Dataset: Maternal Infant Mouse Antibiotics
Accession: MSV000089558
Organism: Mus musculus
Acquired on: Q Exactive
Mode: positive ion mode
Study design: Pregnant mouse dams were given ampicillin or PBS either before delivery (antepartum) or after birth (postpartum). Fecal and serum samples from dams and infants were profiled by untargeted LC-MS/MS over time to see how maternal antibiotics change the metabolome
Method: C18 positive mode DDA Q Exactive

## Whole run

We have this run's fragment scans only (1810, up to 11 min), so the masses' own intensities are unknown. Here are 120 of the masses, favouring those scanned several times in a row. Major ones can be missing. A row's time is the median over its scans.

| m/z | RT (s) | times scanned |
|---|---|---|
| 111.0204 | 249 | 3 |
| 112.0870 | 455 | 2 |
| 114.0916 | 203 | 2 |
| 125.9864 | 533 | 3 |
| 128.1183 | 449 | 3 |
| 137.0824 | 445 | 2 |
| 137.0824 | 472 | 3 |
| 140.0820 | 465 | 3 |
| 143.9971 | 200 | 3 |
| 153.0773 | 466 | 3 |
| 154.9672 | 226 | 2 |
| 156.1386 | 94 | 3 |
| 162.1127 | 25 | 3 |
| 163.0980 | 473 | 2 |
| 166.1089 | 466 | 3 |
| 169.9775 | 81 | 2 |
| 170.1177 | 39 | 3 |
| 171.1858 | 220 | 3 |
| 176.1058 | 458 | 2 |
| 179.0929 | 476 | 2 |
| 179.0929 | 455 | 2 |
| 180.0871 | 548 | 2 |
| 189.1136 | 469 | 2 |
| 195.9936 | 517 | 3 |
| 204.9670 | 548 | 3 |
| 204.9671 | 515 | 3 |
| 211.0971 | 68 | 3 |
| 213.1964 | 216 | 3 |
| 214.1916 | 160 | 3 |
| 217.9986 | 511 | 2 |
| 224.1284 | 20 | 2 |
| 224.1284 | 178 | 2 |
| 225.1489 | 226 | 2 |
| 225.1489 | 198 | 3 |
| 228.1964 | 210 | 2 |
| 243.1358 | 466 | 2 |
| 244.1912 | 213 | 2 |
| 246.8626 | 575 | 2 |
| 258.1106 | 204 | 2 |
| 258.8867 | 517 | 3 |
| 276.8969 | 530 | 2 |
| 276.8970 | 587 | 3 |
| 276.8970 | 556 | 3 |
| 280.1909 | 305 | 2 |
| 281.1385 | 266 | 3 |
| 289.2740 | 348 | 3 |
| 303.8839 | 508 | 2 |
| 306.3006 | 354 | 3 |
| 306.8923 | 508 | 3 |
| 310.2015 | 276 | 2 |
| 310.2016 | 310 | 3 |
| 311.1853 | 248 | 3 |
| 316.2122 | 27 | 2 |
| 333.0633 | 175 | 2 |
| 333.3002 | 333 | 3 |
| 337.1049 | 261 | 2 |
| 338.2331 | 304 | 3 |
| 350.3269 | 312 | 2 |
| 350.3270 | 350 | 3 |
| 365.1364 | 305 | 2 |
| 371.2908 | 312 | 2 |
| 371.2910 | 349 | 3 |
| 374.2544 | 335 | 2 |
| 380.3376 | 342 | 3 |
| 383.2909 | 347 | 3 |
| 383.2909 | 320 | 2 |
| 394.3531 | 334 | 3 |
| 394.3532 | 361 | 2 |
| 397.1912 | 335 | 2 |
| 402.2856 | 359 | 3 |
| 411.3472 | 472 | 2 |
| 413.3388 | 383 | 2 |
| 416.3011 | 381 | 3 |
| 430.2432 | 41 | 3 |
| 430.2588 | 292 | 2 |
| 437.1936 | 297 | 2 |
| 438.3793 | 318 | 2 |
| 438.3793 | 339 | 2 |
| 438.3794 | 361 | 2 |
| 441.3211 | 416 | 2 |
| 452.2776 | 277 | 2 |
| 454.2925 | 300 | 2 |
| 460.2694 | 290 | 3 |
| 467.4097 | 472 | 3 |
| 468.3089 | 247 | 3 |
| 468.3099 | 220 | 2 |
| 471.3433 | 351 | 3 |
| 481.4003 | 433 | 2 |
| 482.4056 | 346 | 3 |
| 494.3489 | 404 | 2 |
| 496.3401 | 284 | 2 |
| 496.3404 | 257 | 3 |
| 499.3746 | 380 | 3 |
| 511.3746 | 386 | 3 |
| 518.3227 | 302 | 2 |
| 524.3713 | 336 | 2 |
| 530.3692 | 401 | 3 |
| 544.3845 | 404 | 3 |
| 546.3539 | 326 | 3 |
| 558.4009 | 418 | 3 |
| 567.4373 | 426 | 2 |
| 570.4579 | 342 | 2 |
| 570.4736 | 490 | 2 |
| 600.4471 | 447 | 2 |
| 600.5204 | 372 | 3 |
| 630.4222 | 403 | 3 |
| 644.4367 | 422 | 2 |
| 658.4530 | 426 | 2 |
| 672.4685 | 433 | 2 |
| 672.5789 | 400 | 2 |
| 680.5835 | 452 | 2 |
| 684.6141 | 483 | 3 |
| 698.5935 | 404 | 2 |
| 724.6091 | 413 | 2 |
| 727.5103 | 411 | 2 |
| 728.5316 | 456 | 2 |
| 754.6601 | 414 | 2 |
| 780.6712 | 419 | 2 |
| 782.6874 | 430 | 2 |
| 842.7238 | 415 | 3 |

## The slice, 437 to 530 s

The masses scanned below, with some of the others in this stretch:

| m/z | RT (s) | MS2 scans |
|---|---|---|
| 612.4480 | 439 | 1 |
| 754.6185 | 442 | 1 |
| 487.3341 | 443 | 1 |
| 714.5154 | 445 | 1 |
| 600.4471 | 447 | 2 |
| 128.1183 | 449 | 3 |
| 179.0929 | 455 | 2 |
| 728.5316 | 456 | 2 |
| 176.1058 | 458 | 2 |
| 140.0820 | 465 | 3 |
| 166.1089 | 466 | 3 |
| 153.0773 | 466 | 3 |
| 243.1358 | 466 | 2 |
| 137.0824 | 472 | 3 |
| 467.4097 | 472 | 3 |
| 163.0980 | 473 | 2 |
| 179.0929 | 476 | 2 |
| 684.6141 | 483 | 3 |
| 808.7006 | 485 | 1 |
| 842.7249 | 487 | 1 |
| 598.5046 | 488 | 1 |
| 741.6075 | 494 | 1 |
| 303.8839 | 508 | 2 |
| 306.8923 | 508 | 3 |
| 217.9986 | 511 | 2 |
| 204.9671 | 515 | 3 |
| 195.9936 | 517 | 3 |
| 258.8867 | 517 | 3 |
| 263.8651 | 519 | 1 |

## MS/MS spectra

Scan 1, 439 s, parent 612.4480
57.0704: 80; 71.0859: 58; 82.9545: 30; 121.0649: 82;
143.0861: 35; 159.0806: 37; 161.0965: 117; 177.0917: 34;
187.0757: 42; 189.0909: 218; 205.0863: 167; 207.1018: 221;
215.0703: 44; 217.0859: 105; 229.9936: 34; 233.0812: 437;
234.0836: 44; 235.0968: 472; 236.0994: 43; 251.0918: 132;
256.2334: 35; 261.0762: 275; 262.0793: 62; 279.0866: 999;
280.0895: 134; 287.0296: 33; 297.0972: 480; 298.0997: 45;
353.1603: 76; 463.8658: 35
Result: Best ion formula, uncertain: C34H62NO8+. (p = 0.54).
Peak assignments: 297.0972: C14H17O7+; 279.0866: C14H15O6+; 261.0762: C14H13O5+; 251.0918: C13H15O5+; 235.0968: C13H15O4+; 233.0812: C13H13O4+; 217.0859: C13H13O3+; 215.0703: C13H11O3+; 207.1018: C12H15O3+; 205.0863: C12H13O3+; 189.0909: C12H13O2+; 187.0757: C12H11O2+; 161.0965: C11H13O+; 121.0649: C8H9O+; 71.0859: C5H11+; 57.0704: C4H9+

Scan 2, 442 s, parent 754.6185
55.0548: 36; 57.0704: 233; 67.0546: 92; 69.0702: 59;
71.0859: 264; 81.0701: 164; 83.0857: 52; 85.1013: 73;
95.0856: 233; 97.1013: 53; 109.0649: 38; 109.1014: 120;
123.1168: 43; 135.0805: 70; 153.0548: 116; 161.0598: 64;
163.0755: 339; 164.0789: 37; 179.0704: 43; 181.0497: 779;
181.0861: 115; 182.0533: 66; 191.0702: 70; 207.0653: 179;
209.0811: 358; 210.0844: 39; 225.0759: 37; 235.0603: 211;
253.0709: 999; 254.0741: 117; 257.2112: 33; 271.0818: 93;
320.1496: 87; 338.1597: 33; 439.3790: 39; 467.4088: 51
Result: Best ion formula, uncertain: C44H84NO8+. This ion alone may not settle the call. (p = 0.71).
Peak assignments: 467.4088: C29H55O4+; 320.1496: C17H22NO5+; 271.0818: C12H15O7+; 253.0709: C12H13O6+; 235.0603: C12H11O5+; 209.0811: C11H13O4+; 207.0653: C11H11O4+; 191.0702: C11H11O3+; 181.0861: C10H13O3+; 181.0497: C9H9O4+; 179.0704: C10H11O3+; 163.0755: C10H11O2+; 161.0598: C10H9O2+; 153.0548: C8H9O3+; 135.0805: C9H11O+; 123.1168: C9H15+; 109.1014: C8H13+; 97.1013: C7H13+; 95.0856: C7H11+; 85.1013: C6H13+; 83.0857: C6H11+; 81.0701: C6H9+; 71.0859: C5H11+; 69.0702: C5H9+; 67.0546: C5H7+; 57.0704: C4H9+

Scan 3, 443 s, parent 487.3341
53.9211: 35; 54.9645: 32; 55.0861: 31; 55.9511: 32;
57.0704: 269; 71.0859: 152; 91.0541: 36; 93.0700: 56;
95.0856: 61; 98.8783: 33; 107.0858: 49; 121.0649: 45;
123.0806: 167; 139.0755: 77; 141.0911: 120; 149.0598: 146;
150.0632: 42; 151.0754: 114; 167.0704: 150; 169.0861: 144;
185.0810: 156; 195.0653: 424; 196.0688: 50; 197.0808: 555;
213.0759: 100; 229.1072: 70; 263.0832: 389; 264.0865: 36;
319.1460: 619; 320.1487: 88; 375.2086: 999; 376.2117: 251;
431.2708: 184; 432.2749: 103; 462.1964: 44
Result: Best ion formula, uncertain: C30H48O3P+. (p = 0.57). Likely class: Benzene and substituted derivatives.
Peak assignments: 431.2708: C26H40O3P+; 375.2086: C22H32O3P+; 319.1460: C18H24O3P+; 263.0832: C14H16O3P+; 107.0858: C8H11+; 95.0856: C7H11+; 93.0700: C7H9+; 71.0859: C5H11+; 57.0704: C4H9+

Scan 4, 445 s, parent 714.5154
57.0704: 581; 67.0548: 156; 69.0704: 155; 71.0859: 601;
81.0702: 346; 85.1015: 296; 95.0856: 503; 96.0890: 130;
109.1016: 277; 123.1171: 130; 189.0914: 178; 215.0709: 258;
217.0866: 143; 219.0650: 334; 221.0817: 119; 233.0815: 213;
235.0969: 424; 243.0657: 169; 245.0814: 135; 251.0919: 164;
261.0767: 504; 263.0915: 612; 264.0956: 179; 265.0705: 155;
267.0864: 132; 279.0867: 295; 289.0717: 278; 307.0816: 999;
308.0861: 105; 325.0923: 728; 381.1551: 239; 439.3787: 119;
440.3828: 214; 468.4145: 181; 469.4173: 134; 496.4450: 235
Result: Low-mass fragments fit 123.1171 C9H15+, 109.1016 C8H13+, 95.0856 C7H11+, 85.1015 C6H13+, 81.0702 C6H9+, 71.0859 C5H11+, 69.0704 C5H9+, 67.0548 C5H7+, 57.0704 C4H9+.

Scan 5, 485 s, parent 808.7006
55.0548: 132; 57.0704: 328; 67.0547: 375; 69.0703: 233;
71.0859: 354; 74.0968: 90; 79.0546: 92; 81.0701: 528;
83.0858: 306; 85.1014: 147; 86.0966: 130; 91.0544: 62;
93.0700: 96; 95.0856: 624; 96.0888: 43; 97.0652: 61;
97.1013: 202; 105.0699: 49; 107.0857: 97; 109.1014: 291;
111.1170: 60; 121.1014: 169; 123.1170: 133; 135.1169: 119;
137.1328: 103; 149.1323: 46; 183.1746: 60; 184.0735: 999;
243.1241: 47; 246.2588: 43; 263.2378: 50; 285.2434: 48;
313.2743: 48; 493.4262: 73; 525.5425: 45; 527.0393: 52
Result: Low-mass fragments fit 137.1328 C10H17+, 135.1169 C10H15+, 123.1170 C9H15+, 121.1014 C9H13+, 111.1170 C8H15+, 109.1014 C8H13+, 107.0857 C8H11+, 97.1013 C7H13+, 97.0652 C6H9O+, 95.0856 C7H11+, 93.0700 C7H9+, 91.0544 C7H7+, 86.0966 C5H12N+, 85.1014 C6H13+, 83.0858 C6H11+, 81.0701 C6H9+, 79.0546 C6H7+, 74.0968 C4H12N+, 71.0859 C5H11+, 69.0703 C5H9+, 67.0547 C5H7+, 57.0704 C4H9+, 55.0548 C4H7+.

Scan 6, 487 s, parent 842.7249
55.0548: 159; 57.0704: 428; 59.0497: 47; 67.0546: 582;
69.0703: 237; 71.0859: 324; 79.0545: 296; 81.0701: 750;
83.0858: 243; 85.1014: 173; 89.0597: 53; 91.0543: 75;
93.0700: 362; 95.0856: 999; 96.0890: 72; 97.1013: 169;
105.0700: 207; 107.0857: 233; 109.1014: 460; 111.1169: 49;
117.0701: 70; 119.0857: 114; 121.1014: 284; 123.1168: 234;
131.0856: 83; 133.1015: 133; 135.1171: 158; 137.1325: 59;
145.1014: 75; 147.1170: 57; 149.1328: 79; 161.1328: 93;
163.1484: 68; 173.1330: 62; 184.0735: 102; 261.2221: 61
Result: Best ion formula, uncertain: C53H96NO6+.
Peak assignments: 261.2221: C18H29O+; 173.1330: C13H17+; 163.1484: C12H19+; 161.1328: C12H17+; 149.1328: C11H17+; 147.1170: C11H15+; 145.1014: C11H13+; 137.1325: C10H17+; 135.1171: C10H15+; 133.1015: C10H13+; 131.0856: C10H11+; 123.1168: C9H15+; 121.1014: C9H13+; 119.0857: C9H11+; 117.0701: C9H9+; 111.1169: C8H15+; 109.1014: C8H13+; 107.0857: C8H11+; 105.0700: C8H9+; 97.1013: C7H13+; 95.0856: C7H11+; 93.0700: C7H9+; 91.0543: C7H7+; 85.1014: C6H13+; 83.0858: C6H11+; 81.0701: C6H9+; 79.0545: C6H7+; 71.0859: C5H11+; 69.0703: C5H9+; 67.0546: C5H7+; 59.0497: C3H7O+; 57.0704: C4H9+; 55.0548: C4H7+

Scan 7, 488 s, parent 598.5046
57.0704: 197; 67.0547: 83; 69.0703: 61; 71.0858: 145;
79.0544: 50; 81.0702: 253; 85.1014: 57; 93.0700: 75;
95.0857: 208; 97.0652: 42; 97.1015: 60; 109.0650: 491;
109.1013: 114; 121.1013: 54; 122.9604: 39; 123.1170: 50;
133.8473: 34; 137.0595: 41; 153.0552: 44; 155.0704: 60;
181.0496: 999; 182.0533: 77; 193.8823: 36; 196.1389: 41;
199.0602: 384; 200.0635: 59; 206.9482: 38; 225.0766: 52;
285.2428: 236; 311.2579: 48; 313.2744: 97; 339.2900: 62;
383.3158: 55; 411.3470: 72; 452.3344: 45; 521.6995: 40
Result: Best ion formula, uncertain: C35H68NO6+. (p = 0.57).
Peak assignments: 411.3470: C25H47O4+; 383.3158: C23H43O4+; 339.2900: C21H39O3+; 313.2744: C19H37O3+; 311.2579: C19H35O3+; 285.2428: C17H33O3+; 225.0766: C11H13O5+; 199.0602: C9H11O5+; 181.0496: C9H9O4+; 155.0704: C8H11O3+; 153.0552: C8H9O3+; 137.0595: C8H9O2+; 123.1170: C9H15+; 121.1013: C9H13+; 109.1013: C8H13+; 109.0650: C7H9O+; 97.1015: C7H13+; 97.0652: C6H9O+; 95.0857: C7H11+; 93.0700: C7H9+; 85.1014: C6H13+; 81.0702: C6H9+; 79.0544: C6H7+; 71.0858: C5H11+; 69.0703: C5H9+; 67.0547: C5H7+; 57.0704: C4H9+

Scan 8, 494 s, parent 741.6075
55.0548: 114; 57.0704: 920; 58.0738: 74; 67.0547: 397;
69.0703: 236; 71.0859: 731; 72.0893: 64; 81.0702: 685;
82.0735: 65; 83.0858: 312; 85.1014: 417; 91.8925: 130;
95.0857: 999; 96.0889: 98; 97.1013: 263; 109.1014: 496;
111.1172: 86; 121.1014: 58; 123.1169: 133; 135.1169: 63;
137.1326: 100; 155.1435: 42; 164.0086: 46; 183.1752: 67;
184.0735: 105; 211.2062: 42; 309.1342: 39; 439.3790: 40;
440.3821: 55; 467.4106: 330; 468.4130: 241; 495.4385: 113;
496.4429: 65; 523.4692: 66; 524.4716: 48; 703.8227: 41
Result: Low-mass fragments fit 137.1326 C10H17+, 135.1169 C10H15+, 123.1169 C9H15+, 121.1014 C9H13+, 111.1172 C8H15+, 109.1014 C8H13+, 97.1013 C7H13+, 95.0857 C7H11+, 85.1014 C6H13+, 83.0858 C6H11+, 81.0702 C6H9+, 71.0859 C5H11+, 69.0703 C5H9+, 67.0547 C5H7+, 57.0704 C4H9+, 55.0548 C4H7+.

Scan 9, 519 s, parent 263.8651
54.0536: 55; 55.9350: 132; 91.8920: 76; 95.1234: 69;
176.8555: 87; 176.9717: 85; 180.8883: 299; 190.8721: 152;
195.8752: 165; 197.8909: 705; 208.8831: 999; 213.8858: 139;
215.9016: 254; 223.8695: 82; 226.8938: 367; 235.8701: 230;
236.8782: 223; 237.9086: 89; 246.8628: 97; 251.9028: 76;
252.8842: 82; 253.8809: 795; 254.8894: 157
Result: Reads as inorganic or metal-containing ion. (p = 0.65)

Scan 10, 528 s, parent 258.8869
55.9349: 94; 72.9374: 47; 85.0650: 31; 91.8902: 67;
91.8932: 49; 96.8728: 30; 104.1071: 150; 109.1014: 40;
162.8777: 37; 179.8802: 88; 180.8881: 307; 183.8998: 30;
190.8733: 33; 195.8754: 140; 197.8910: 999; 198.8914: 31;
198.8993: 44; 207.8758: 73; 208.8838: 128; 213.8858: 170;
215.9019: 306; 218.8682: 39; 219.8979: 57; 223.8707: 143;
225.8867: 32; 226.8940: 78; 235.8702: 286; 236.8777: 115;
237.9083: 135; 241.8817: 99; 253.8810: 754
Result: Reads as inorganic or metal-containing ion. (p = 0.80)

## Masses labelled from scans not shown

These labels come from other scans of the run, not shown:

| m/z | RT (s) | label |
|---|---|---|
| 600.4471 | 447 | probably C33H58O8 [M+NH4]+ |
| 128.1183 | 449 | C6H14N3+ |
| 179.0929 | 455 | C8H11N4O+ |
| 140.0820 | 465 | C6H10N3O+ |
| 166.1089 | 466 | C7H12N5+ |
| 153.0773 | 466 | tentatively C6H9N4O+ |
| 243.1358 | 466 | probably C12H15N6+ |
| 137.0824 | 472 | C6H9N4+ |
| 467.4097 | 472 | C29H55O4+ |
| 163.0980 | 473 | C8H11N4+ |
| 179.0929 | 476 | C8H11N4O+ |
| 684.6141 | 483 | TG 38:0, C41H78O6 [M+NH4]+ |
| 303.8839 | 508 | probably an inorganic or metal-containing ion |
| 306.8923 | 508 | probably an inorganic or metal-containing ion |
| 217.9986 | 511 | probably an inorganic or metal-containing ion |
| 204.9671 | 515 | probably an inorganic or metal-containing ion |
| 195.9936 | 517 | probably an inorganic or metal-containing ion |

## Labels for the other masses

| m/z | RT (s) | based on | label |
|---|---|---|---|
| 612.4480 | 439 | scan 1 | tentatively C34H62NO8+ |
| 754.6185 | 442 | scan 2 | tentatively C44H84NO8+ |
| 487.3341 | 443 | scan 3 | tentatively C30H48O3P+ |
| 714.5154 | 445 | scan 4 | unknown |
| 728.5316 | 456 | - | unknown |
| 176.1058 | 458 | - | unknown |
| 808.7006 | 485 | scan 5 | unknown |
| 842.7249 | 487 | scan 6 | tentatively C53H96NO6+ |
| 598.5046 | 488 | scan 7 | tentatively C35H68NO6+ |
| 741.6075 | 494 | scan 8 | unknown |
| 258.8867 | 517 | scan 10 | probably an inorganic or metal-containing ion |
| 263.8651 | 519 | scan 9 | probably an inorganic or metal-containing ion |